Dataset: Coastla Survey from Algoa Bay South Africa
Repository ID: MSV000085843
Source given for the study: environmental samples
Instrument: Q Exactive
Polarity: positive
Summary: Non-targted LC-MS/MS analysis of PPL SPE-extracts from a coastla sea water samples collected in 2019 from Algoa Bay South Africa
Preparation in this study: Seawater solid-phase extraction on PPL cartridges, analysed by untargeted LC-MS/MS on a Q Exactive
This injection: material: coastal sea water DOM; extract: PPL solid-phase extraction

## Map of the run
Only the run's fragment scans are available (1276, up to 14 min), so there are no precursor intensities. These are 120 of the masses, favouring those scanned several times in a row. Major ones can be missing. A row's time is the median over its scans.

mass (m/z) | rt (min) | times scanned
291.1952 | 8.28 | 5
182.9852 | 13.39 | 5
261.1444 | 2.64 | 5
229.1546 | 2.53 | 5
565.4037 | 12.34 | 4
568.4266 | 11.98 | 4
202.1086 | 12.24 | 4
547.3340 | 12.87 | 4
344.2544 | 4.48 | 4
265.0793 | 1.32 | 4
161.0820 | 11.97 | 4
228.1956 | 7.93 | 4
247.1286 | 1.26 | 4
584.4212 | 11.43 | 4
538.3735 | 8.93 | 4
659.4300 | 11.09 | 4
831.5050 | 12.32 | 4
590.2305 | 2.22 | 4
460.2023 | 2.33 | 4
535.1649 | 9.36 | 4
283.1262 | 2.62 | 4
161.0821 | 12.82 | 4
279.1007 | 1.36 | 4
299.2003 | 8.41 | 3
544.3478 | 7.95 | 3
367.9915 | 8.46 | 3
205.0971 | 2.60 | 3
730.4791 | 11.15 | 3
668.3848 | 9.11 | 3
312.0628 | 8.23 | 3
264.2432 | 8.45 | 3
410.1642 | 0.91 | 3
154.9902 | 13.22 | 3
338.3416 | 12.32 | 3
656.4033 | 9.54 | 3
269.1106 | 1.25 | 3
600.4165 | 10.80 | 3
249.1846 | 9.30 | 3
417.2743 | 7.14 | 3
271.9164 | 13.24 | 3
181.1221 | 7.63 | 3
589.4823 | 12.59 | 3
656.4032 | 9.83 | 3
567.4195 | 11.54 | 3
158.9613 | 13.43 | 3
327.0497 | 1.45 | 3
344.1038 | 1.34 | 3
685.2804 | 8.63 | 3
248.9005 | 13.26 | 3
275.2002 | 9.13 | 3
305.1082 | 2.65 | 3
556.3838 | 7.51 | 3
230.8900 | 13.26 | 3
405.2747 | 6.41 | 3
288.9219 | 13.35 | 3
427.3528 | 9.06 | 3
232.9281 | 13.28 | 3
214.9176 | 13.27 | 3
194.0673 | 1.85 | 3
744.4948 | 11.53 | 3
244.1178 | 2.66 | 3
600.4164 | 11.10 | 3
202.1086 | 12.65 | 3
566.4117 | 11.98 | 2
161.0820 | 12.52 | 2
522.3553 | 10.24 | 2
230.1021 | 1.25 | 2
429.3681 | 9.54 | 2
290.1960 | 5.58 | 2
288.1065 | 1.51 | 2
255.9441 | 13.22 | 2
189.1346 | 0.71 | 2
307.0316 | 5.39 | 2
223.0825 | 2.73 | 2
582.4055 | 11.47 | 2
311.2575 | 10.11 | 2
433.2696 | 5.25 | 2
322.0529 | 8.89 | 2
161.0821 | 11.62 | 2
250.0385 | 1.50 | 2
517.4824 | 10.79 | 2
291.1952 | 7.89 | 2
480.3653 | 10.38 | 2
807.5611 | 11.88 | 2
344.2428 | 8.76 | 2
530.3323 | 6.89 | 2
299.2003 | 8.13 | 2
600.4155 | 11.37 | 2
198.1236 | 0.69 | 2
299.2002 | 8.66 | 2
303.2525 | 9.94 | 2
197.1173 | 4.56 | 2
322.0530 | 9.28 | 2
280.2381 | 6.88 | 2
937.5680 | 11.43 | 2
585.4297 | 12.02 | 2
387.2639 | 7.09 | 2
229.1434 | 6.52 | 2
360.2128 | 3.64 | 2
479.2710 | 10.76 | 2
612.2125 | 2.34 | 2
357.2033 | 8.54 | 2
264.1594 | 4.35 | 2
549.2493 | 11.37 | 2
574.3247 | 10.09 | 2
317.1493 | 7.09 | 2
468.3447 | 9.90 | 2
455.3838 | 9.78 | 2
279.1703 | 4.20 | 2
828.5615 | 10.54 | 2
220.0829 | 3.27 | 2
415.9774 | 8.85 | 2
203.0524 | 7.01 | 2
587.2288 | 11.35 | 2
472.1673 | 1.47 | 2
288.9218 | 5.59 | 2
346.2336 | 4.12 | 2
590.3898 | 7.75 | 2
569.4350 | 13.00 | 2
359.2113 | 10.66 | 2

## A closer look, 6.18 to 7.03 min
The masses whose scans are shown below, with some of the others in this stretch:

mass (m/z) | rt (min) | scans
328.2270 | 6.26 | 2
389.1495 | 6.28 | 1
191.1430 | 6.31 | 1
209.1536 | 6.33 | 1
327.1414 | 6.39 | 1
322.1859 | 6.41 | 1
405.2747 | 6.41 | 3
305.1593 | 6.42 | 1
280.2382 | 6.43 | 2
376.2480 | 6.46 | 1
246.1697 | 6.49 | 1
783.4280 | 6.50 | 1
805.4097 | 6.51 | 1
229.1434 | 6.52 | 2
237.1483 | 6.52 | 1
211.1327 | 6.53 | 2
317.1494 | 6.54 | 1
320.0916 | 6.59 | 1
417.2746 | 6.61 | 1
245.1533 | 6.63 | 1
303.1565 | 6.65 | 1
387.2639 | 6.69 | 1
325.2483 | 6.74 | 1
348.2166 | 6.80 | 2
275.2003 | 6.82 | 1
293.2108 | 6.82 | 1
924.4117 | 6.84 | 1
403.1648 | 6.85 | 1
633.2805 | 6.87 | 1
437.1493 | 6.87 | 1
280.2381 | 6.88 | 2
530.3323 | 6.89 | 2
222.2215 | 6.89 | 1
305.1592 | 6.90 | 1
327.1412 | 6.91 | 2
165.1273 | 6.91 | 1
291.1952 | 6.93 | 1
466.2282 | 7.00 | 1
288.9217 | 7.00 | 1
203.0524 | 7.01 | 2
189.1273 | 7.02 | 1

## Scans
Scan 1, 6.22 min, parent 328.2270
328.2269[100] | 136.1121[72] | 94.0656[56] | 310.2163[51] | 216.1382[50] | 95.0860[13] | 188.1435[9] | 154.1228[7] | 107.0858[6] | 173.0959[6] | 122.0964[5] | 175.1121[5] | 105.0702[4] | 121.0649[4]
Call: C21H30NO2+; most likely C21H29NO2 as [M+H]+. No structure assigned. Class: Phenol ethers.
Annotated peaks: m/z 94.0656 C6H8N+; m/z 95.0860 C7H11+; m/z 105.0702 C8H9+; m/z 107.0858 C8H11+; m/z 121.0649 C8H9O+; m/z 122.0964 C8H12N+; m/z 136.1121 C9H14N+; m/z 154.1228 C9H16NO+; m/z 173.0959 C12H13O+; m/z 175.1121 C12H15O+; m/z 188.1435 C13H18N+; m/z 216.1382 C14H18NO+; m/z 310.2163 C21H28NO+ (loss of H2O); m/z 328.2269 C21H30NO2+ precursor

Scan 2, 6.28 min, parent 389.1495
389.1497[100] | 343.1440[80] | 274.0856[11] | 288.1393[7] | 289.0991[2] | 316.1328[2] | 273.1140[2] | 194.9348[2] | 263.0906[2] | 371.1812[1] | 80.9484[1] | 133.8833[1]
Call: Ion formula probably C23H21N2O4+.
Annotated peaks: m/z 274.0856 C18H12NO2+; m/z 288.1393 C20H18NO+; m/z 343.1440 C22H19N2O2+ (loss of CH2O2); m/z 389.1497 C23H21N2O4+ precursor

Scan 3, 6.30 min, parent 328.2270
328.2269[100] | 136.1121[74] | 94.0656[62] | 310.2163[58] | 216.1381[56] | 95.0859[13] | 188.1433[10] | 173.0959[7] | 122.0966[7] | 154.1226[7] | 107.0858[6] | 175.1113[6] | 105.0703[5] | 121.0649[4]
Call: C21H30NO2+; most likely C21H29NO2 as [M+H]+. No structure assigned. Class: Phenol ethers.
Annotated peaks: m/z 94.0656 C6H8N+; m/z 95.0859 C7H11+; m/z 105.0703 C8H9+; m/z 107.0858 C8H11+; m/z 121.0649 C8H9O+; m/z 122.0966 C8H12N+; m/z 136.1121 C9H14N+; m/z 154.1226 C9H16NO+; m/z 173.0959 C12H13O+; m/z 175.1113 C12H15O+; m/z 188.1433 C13H18N+; m/z 216.1381 C14H18NO+; m/z 310.2163 C21H28NO+ (loss of H2O); m/z 328.2269 C21H30NO2+ precursor

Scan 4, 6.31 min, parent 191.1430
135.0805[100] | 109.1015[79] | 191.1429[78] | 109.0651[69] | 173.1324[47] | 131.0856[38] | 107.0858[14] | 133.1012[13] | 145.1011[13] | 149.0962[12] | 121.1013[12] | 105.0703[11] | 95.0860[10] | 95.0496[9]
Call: The ion is C13H19O+.
Annotated peaks: m/z 95.0496 C6H7O+ (loss of C7H12); m/z 95.0860 C7H11+ (loss of C6H8O); m/z 105.0703 C8H9+ (loss of C5H10O); m/z 107.0858 C8H11+ (loss of C5H8O); m/z 109.0651 C7H9O+ (loss of C6H10); m/z 109.1015 C8H13+ (loss of C5H6O); m/z 121.1013 C9H13+ (loss of C4H6O); m/z 131.0856 C10H11+ (loss of C3H8O); m/z 133.1012 C10H13+ (loss of C3H6O); m/z 135.0805 C9H11O+ (loss of C4H8); m/z 145.1011 C11H13+ (loss of C2H6O); m/z 149.0962 C10H13O+ (loss of C3H6); m/z 173.1324 C13H17+ (loss of H2O); m/z 191.1429 C13H19O+ precursor

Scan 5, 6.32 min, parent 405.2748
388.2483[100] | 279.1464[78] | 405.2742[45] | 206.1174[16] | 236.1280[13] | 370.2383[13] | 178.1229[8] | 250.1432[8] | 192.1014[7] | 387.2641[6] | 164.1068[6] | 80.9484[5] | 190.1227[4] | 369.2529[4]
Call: The ion is C23H37N2O4+.
Annotated peaks: m/z 164.1068 C10H14NO+; m/z 178.1229 C11H16NO+; m/z 192.1014 C11H14NO2+; m/z 206.1174 C12H16NO2+; m/z 236.1280 C13H18NO3+; m/z 250.1432 C14H20NO3+; m/z 279.1464 C15H21NO4+•; m/z 370.2383 C23H32NO3+ (loss of H2O + NH3); m/z 387.2641 C23H35N2O3+ (loss of H2O); m/z 388.2483 C23H34NO4+ (loss of NH3); m/z 405.2742 C23H37N2O4+ precursor

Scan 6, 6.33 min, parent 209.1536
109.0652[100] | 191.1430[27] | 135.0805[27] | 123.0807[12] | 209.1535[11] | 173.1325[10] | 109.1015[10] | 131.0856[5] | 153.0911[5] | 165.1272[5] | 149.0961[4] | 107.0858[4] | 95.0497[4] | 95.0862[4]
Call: C13H21O2+; most likely C13H20O2 as [M+H]+. No structure assigned.
Annotated peaks: m/z 107.0858 C8H11+; m/z 109.0652 C7H9O+; m/z 109.1015 C8H13+; m/z 123.0807 C8H11O+ (loss of C5H10O); m/z 131.0856 C10H11+; m/z 135.0805 C9H11O+ (loss of C4H10O); m/z 149.0961 C10H13O+ (loss of C3H8O); m/z 153.0911 C9H13O2+ (loss of C4H8); m/z 165.1272 C11H17O+ (loss of C2H4O); m/z 173.1325 C13H17+ (loss of 2 H2O); m/z 191.1430 C13H19O+ (loss of H2O); m/z 209.1535 C13H21O2+ precursor

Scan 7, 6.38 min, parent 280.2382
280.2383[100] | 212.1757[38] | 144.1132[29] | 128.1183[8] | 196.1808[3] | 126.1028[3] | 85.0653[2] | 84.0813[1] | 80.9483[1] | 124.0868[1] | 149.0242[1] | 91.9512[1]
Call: C16H30N3O+; most likely C16H29N3O as [M+H]+. No structure assigned.
Annotated peaks: m/z 85.0653 C5H9O+; m/z 126.1028 C6H12N3+; m/z 128.1183 C6H14N3+; m/z 144.1132 C6H14N3O+; m/z 196.1808 C11H22N3+ (loss of C5H8O); m/z 212.1757 C11H22N3O+ (loss of C5H8); m/z 280.2383 C16H30N3O+ precursor

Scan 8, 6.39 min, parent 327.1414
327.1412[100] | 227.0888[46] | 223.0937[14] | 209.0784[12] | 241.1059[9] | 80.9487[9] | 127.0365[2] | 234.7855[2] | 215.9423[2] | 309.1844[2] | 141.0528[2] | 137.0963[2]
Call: C14H24NaO7+; most likely C14H24O7 as [M+Na]+. No structure assigned.
Annotated peaks: m/z 127.0365 C4H8NaO3+; m/z 141.0528 C5H10NaO3+; m/z 209.0784 C9H14NaO4+; m/z 223.0937 C10H16NaO4+; m/z 227.0888 C9H16NaO5+; m/z 241.1059 C10H18NaO5+ (loss of C4H6O2); m/z 327.1412 C14H24NaO7+ precursor

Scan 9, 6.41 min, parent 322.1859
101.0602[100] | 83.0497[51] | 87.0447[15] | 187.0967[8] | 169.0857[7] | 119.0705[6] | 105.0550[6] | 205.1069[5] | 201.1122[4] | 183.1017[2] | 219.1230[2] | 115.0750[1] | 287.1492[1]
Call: Appears at about the same time as scan 8, and the two masses fit one molecule, C14H24O7, as [M+Na]+ there and [M+NH4]+ here. The ion is then C14H28NO7+.
Annotated peaks: m/z 83.0497 C5H7O+; m/z 87.0447 C4H7O2+; m/z 101.0602 C5H9O2+; m/z 105.0550 C4H9O3+; m/z 119.0705 C5H11O3+; m/z 169.0857 C9H13O3+; m/z 187.0967 C9H15O4+; m/z 201.1122 C10H17O4+; m/z 205.1069 C9H17O5+

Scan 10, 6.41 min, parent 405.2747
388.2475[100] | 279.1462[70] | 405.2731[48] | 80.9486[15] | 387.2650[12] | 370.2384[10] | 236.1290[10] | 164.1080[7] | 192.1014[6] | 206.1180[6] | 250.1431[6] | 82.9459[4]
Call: The ion is C23H37N2O4+.
Annotated peaks: m/z 164.1080 C10H14NO+; m/z 192.1014 C11H14NO2+; m/z 206.1180 C12H16NO2+; m/z 236.1290 C13H18NO3+; m/z 250.1431 C14H20NO3+; m/z 279.1462 C15H21NO4+•; m/z 370.2384 C23H32NO3+ (loss of H2O + NH3); m/z 387.2650 C23H35N2O3+ (loss of H2O); m/z 388.2475 C23H34NO4+ (loss of NH3); m/z 405.2731 C23H37N2O4+ precursor

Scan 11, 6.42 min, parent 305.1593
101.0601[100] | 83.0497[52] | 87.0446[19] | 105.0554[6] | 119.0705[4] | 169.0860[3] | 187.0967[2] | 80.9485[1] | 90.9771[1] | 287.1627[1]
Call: Elutes with scan 8, and together they fit one molecule, C14H24O7, as [M+Na]+ there and [M+H]+ here. That would make the ion C14H25O7+.
Annotated peaks: m/z 83.0497 C5H7O+; m/z 87.0446 C4H7O2+; m/z 101.0601 C5H9O2+; m/z 105.0554 C4H9O3+

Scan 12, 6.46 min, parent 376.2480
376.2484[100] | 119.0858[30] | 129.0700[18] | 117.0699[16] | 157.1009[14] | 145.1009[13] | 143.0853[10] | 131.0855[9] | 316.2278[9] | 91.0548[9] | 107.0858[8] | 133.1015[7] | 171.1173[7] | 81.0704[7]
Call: The ion is C22H34NO4+.
Annotated peaks: m/z 81.0704 C6H9+; m/z 91.0548 C7H7+; m/z 107.0858 C8H11+; m/z 117.0699 C9H9+; m/z 119.0858 C9H11+; m/z 129.0700 C10H9+; m/z 131.0855 C10H11+; m/z 133.1015 C10H13+; m/z 143.0853 C11H11+; m/z 145.1009 C11H13+; m/z 157.1009 C12H13+; m/z 171.1173 C13H15+; m/z 316.2278 C20H30NO2+ (loss of C2H4O2); m/z 376.2484 C22H34NO4+ precursor

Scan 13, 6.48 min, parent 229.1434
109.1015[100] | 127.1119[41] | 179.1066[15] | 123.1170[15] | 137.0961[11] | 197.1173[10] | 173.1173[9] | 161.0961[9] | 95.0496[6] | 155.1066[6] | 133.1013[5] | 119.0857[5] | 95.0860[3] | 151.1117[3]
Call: C12H21O4+; most likely C12H20O4 as [M+H]+. No structure assigned.
Annotated peaks: m/z 95.0496 C6H7O+; m/z 109.1015 C8H13+; m/z 119.0857 C9H11+; m/z 123.1170 C9H15+; m/z 127.1119 C8H15O+; m/z 133.1013 C10H13+; m/z 137.0961 C9H13O+ (loss of C3H8O3); m/z 155.1066 C9H15O2+ (loss of C3H6O2); m/z 161.0961 C11H13O+; m/z 173.1173 C9H17O3+ (loss of C3H4O); m/z 179.1066 C11H15O2+; m/z 197.1173 C11H17O3+ (loss of CH4O)

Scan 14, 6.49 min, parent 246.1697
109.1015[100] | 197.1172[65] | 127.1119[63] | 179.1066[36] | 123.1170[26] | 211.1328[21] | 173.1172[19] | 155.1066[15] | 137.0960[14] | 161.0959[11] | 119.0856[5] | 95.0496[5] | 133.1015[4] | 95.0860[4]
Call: Elutes with scan 13, and together they fit one molecule, C12H20O4, as [M+H]+ there and [M+NH4]+ here. That would make the ion C12H24NO4+.
Annotated peaks: m/z 95.0496 C6H7O+; m/z 109.1015 C8H13+; m/z 119.0856 C9H11+; m/z 123.1170 C9H15+; m/z 127.1119 C8H15O+; m/z 133.1015 C10H13+; m/z 137.0960 C9H13O+; m/z 155.1066 C9H15O2+ (loss of C3H9NO2); m/z 161.0959 C11H13O+; m/z 173.1172 C9H17O3+ (loss of C3H7NO); m/z 179.1066 C11H15O2+; m/z 197.1172 C11H17O3+; m/z 211.1328 C12H19O3+ (loss of H2O + NH3)

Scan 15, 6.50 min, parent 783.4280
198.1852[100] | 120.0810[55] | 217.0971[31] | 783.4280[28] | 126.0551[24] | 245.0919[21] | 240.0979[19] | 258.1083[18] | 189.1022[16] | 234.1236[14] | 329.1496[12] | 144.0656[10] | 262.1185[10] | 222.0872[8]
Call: Low-mass fragments fit 144.0656 C6H10NO3+, 126.0551 C6H8NO2+, 120.0810 C8H10N+.

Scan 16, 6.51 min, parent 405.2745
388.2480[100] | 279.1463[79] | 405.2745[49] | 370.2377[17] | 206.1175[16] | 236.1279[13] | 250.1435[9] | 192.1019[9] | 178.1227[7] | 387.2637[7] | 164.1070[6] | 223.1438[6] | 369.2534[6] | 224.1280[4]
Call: The ion is C23H37N2O4+.
Annotated peaks: m/z 164.1070 C10H14NO+; m/z 178.1227 C11H16NO+; m/z 192.1019 C11H14NO2+; m/z 206.1175 C12H16NO2+; m/z 223.1438 C12H19N2O2+; m/z 236.1279 C13H18NO3+; m/z 250.1435 C14H20NO3+; m/z 279.1463 C15H21NO4+•; m/z 369.2534 C23H33N2O2+ (loss of 2 H2O); m/z 370.2377 C23H32NO3+ (loss of H2O + NH3); m/z 387.2637 C23H35N2O3+ (loss of H2O); m/z 388.2480 C23H34NO4+ (loss of NH3); m/z 405.2745 C23H37N2O4+ precursor

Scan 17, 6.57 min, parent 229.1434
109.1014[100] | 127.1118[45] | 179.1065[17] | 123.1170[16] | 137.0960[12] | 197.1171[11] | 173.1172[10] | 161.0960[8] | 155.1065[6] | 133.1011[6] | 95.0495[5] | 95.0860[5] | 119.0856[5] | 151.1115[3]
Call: C12H21O4+; most likely C12H20O4 as [M+H]+. No structure assigned. Class: Keto acids and derivatives.
Annotated peaks: m/z 95.0495 C6H7O+; m/z 95.0860 C7H11+; m/z 109.1014 C8H13+; m/z 119.0856 C9H11+; m/z 123.1170 C9H15+; m/z 127.1118 C8H15O+; m/z 133.1011 C10H13+; m/z 137.0960 C9H13O+ (loss of C3H8O3); m/z 155.1065 C9H15O2+ (loss of C3H6O2); m/z 161.0960 C11H13O+; m/z 173.1172 C9H17O3+ (loss of C3H4O); m/z 179.1065 C11H15O2+; m/z 197.1171 C11H17O3+ (loss of CH4O)

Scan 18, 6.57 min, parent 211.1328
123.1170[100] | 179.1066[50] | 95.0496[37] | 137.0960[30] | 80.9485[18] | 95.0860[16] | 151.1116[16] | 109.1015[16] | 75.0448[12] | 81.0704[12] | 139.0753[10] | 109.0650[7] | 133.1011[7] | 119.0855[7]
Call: Elutes with scan 13, and together they fit one molecule, C12H20O4, as [M+H]+ there and [M+H-H2O]+ here. The ion is then C12H19O3+.
Annotated peaks: m/z 75.0448 C3H7O2+; m/z 81.0704 C6H9+; m/z 95.0496 C6H7O+; m/z 95.0860 C7H11+; m/z 109.0650 C7H9O+; m/z 109.1015 C8H13+; m/z 119.0855 C9H11+ (loss of C3H8O3); m/z 123.1170 C9H15+ (loss of C3H4O3); m/z 133.1011 C10H13+ (loss of C2H6O3); m/z 137.0960 C9H13O+ (loss of C3H6O2); m/z 139.0753 C8H11O2+ (loss of C4H8O); m/z 151.1116 C10H15O+ (loss of C2H4O2); m/z 179.1066 C11H15O2+ (loss of CH4O)

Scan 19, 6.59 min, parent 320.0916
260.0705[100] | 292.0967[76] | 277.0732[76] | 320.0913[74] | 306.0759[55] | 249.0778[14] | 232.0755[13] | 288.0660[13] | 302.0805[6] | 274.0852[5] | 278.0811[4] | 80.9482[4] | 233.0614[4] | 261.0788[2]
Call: The ion is C19H14NO4+.
Annotated peaks: m/z 232.0755 C16H10NO+ (loss of C3H4O3); m/z 249.0778 C16H11NO2+•; m/z 260.0705 C17H10NO2+ (loss of C2H4O2); m/z 277.0732 C17H11NO3+•; m/z 278.0811 C17H12NO3+ (loss of C2H2O); m/z 288.0660 C18H10NO3+ (loss of CH4O); m/z 292.0967 C18H14NO3+ (loss of CO); m/z 302.0805 C19H12NO3+ (loss of H2O); m/z 306.0759 C18H12NO4+ (loss of CH2); m/z 320.0913 C19H14NO4+ precursor

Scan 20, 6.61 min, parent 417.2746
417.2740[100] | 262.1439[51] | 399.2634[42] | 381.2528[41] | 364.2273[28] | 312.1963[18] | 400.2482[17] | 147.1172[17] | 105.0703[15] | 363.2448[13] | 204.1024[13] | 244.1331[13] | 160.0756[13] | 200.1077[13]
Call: The ion is C24H37N2O4+.
Annotated peaks: m/z 105.0703 C8H9+; m/z 147.1172 C11H15+; m/z 160.0756 C10H10NO+; m/z 200.1077 C13H14NO+; m/z 204.1024 C12H14NO2+; m/z 244.1331 C15H18NO2+; m/z 262.1439 C15H20NO3+; m/z 312.1963 C20H26NO2+; m/z 363.2448 C24H31N2O+ (loss of 3 H2O); m/z 364.2273 C24H30NO2+ (loss of 2 H2O + NH3); m/z 381.2528 C24H33N2O2+ (loss of 2 H2O); m/z 399.2634 C24H35N2O3+ (loss of H2O); m/z 400.2482 C24H34NO4+ (loss of NH3); m/z 417.2740 C24H37N2O4+ precursor

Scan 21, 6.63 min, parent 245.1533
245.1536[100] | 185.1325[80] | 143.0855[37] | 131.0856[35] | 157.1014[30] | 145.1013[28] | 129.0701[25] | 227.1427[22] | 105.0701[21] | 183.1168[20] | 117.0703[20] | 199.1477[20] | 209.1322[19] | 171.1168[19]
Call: The ion is C16H21O2+.
Annotated peaks: m/z 105.0701 C8H9+; m/z 117.0703 C9H9+; m/z 129.0701 C10H9+; m/z 131.0856 C10H11+; m/z 143.0855 C11H11+; m/z 145.1013 C11H13+; m/z 157.1014 C12H13+ (loss of C4H8O2); m/z 171.1168 C13H15+ (loss of C3H6O2); m/z 183.1168 C14H15+ (loss of C2H6O2); m/z 185.1325 C14H17+ (loss of C2H4O2); m/z 199.1477 C15H19+ (loss of CH2O2); m/z 209.1322 C16H17+ (loss of 2 H2O); m/z 227.1427 C16H19O+ (loss of H2O); m/z 245.1536 C16H21O2+ precursor

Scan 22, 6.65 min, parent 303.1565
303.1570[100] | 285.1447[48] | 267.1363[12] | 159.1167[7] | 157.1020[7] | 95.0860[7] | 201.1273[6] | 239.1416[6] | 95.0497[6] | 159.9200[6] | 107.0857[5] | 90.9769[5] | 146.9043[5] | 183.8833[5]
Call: Ion formula probably C16H24NaO4+.

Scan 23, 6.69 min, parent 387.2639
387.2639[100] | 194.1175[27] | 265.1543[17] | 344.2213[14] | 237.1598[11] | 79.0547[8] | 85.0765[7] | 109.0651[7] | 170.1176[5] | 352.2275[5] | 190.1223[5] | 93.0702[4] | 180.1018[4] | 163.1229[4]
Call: The ion is C23H35N2O3+.
Annotated peaks: m/z 79.0547 C6H7+; m/z 85.0765 C4H9N2+; m/z 93.0702 C7H9+; m/z 109.0651 C7H9O+; m/z 163.1229 C10H15N2+; m/z 170.1176 C9H16NO2+; m/z 180.1018 C10H14NO2+; m/z 190.1223 C12H16NO+; m/z 194.1175 C11H16NO2+; m/z 237.1598 C13H21N2O2+; m/z 265.1543 C14H21N2O3+; m/z 344.2213 C21H30NO3+ (loss of C2H5N); m/z 352.2275 C23H30NO2+ (loss of H2O + NH3); m/z 387.2639 C23H35N2O3+ precursor

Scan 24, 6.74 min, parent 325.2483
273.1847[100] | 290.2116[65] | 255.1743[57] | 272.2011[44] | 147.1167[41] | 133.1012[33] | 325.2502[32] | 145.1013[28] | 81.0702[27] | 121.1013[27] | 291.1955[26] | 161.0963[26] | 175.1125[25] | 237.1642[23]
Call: Ion formula probably C18H33N2O3+. The call may need more than this one scan.
Annotated peaks: m/z 81.0702 C6H9+; m/z 121.1013 C9H13+; m/z 133.1012 C10H13+; m/z 145.1013 C11H13+; m/z 147.1167 C11H15+; m/z 161.0963 C11H13O+; m/z 175.1125 C12H15O+; m/z 272.2011 C18H26NO+ (loss of 2 H2O + NH3); m/z 290.2116 C18H28NO2+ (loss of H2O + NH3); m/z 325.2502 C18H33N2O3+ precursor

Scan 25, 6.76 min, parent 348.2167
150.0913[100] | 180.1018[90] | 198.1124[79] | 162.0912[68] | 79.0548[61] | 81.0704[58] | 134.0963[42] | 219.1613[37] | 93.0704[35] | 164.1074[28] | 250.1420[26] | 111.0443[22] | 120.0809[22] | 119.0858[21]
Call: The ion is C20H30NO4+.
Annotated peaks: m/z 79.0548 C6H7+; m/z 81.0704 C6H9+; m/z 93.0704 C7H9+; m/z 111.0443 C6H7O2+; m/z 119.0858 C9H11+; m/z 120.0809 C8H10N+; m/z 134.0963 C9H12N+; m/z 150.0913 C9H12NO+; m/z 162.0912 C10H12NO+; m/z 164.1074 C10H14NO+; m/z 180.1018 C10H14NO2+; m/z 198.1124 C10H16NO3+; m/z 219.1613 C14H21NO+•

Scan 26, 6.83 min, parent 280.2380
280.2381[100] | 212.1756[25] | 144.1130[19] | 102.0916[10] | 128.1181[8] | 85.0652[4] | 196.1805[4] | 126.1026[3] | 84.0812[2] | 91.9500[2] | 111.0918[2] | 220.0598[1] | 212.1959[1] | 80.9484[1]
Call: C16H30N3O+; most likely C16H29N3O as [M+H]+. No structure assigned.
Annotated peaks: m/z 84.0812 C5H10N+; m/z 85.0652 C5H9O+; m/z 102.0916 C5H12NO+; m/z 111.0918 C6H11N2+; m/z 126.1026 C6H12N3+; m/z 128.1181 C6H14N3+; m/z 144.1130 C6H14N3O+; m/z 196.1805 C11H22N3+ (loss of C5H8O); m/z 212.1756 C11H22N3O+ (loss of C5H8); m/z 280.2381 C16H30N3O+ precursor

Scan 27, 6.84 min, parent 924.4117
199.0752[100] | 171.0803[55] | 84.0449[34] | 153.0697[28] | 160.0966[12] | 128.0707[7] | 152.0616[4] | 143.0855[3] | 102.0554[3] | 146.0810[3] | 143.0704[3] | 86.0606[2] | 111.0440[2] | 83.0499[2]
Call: Low-mass fragments fit 160.0966 C7H14NO3+, 128.0707 C6H10NO2+, 84.0449 C4H6NO+.

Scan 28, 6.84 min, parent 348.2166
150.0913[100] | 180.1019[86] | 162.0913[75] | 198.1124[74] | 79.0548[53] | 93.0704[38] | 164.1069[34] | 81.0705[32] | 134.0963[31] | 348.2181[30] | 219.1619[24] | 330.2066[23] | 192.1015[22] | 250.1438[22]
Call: The ion is C20H30NO4+.
Annotated peaks: m/z 79.0548 C6H7+; m/z 81.0705 C6H9+; m/z 93.0704 C7H9+; m/z 134.0963 C9H12N+; m/z 150.0913 C9H12NO+; m/z 162.0913 C10H12NO+; m/z 164.1069 C10H14NO+; m/z 180.1019 C10H14NO2+; m/z 192.1015 C11H14NO2+; m/z 198.1124 C10H16NO3+; m/z 219.1619 C14H21NO+•; m/z 250.1438 C14H20NO3+ (loss of C6H10O); m/z 330.2066 C20H28NO3+ (loss of H2O); m/z 348.2181 C20H30NO4+ precursor

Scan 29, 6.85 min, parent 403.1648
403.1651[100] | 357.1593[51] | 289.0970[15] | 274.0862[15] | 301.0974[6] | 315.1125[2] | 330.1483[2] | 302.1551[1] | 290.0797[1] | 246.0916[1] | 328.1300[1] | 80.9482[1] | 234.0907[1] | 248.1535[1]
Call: Ion formula probably C24H23N2O4+.
Annotated peaks: m/z 274.0862 C18H12NO2+; m/z 289.0970 C18H13N2O2+; m/z 301.0974 C19H13N2O2+; m/z 315.1125 C20H15N2O2+ (loss of C4H8O2); m/z 357.1593 C23H21N2O2+ (loss of CH2O2); m/z 403.1651 C24H23N2O4+ precursor

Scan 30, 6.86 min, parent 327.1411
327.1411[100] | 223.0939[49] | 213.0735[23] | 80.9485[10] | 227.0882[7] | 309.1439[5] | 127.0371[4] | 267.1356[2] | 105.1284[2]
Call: C14H24NaO7+; most likely C14H24O7 as [M+Na]+. No structure assigned.
Ranked candidates for C14H24O7 [M+Na]+: CCOC(=O)CC(C)OC(=O)CC(C)OC(=O)CC(C)O (23%); 6-[4-(4-hydroxybutanoyloxy)butanoyloxy]hexanoic acid, O=C(O)CCCCCOC(=O)CCCOC(=O)CCCO (3%); something else (74%)
Annotated peaks: m/z 127.0371 C4H8NaO3+; m/z 213.0735 C8H14NaO5+; m/z 223.0939 C10H16NaO4+; m/z 327.1411 C14H24NaO7+ precursor

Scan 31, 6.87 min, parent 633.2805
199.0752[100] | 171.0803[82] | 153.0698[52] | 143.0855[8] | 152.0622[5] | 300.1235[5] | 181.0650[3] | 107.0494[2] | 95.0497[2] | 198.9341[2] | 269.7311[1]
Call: Low-mass fragments fit 143.0855 C11H11+. Candidate ion formulas, none certain: C35H41N2O9+, score 0.24.

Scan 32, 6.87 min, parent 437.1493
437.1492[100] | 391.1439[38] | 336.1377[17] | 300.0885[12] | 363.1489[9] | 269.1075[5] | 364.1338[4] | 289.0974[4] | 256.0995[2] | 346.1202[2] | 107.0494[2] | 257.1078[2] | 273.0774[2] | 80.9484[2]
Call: C27H21N2O4+; most likely C27H20N2O4 as [M+H]+. No structure assigned.
Annotated peaks: m/z 107.0494 C7H7O+; m/z 257.1078 C18H13N2+; m/z 269.1075 C19H13N2+; m/z 289.0974 C18H13N2O2+; m/z 336.1377 C24H18NO+; m/z 363.1489 C25H19N2O+ (loss of C2H2O3); m/z 364.1338 C25H18NO2+ (loss of C2H3NO2); m/z 391.1439 C26H19N2O2+ (loss of CH2O2); m/z 437.1492 C27H21N2O4+ precursor

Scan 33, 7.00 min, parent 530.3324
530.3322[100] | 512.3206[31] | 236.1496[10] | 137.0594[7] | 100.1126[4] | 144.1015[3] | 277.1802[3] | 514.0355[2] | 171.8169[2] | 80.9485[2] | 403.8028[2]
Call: Ion formula probably C27H48NO9+.
Annotated peaks: m/z 100.1126 C6H14N+; m/z 137.0594 C8H9O2+; m/z 144.1015 C7H14NO2+; m/z 236.1496 C10H22NO5+; m/z 277.1802 C17H25O3+; m/z 512.3206 C27H46NO8+ (loss of H2O); m/z 530.3322 C27H48NO9+ precursor

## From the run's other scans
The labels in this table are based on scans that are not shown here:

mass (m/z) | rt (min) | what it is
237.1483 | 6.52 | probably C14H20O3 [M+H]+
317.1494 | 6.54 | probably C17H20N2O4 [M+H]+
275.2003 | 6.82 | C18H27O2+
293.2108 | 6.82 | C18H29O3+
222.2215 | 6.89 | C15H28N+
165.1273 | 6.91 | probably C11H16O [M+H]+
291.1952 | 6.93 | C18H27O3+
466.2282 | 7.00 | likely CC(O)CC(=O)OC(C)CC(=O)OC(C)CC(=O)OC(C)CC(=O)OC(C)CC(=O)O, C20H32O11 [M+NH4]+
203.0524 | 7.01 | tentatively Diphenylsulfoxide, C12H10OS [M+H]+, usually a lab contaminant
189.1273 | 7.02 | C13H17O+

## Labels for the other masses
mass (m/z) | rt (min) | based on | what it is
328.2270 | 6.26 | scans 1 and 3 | probably C21H29NO2 [M+H]+
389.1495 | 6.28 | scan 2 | tentatively C23H21N2O4+
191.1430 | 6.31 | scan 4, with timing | probably [M+H-H2O]+ of the molecule that gives 209.1536 (C13H20O2)
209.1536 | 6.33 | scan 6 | probably C13H20O2 [M+H]+
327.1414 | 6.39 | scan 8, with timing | probably [M+Na]+ of the molecule that gives 305.1593 (C14H24O7)
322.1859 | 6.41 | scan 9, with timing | probably [M+NH4]+ of the molecule that gives 305.1593 (C14H24O7)
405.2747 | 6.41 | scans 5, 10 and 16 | C23H37N2O4+
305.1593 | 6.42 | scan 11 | probably C14H24O7 [M+H]+
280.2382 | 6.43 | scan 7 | probably C16H29N3O [M+H]+
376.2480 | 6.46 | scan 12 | C22H34NO4+
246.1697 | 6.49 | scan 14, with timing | probably [M+NH4]+ of the molecule that gives 229.1434 (C12H20O4)
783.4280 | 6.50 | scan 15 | unknown
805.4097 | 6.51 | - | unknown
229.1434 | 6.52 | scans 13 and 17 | probably C12H20O4 [M+H]+
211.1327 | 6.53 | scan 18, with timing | probably [M+H-H2O]+ of the molecule that gives 229.1434 (C12H20O4)
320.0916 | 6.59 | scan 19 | C19H14NO4+
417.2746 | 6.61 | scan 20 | C24H37N2O4+
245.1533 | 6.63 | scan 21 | C16H21O2+
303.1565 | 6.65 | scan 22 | tentatively C16H24NaO4+
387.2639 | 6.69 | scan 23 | C23H35N2O3+
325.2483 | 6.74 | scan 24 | tentatively C18H33N2O3+
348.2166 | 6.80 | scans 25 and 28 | C20H30NO4+
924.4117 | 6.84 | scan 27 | unknown
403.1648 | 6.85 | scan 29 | tentatively C24H23N2O4+
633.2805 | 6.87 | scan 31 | unknown
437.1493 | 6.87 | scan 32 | probably C27H20N2O4 [M+H]+
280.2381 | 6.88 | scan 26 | probably C16H29N3O [M+H]+
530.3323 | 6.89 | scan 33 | tentatively C27H48NO9+
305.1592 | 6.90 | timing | probably [M+H]+ of the molecule that gives 327.1412 (C14H24O7)
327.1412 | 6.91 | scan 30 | probably C14H24O7 [M+Na]+
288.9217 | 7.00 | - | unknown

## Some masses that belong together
- At 6.33 min, 2 masses probably come from one molecule, C13H20O2: 209.1536 [M+H]+ and 191.1430 [M+H-H2O]+.
- At 6.42 min, 3 masses probably come from one molecule, C14H24O7: 305.1593 [M+H]+, 327.1414 [M+Na]+ and 322.1859 [M+NH4]+.
- At 6.52 min, 3 masses probably come from one molecule, C12H20O4: 229.1434 [M+H]+, 246.1697 [M+NH4]+ and 211.1327 [M+H-H2O]+.
- At 6.91 min, 2 masses probably come from one molecule, C14H24O7: 327.1412 [M+Na]+ and 305.1592 [M+H]+.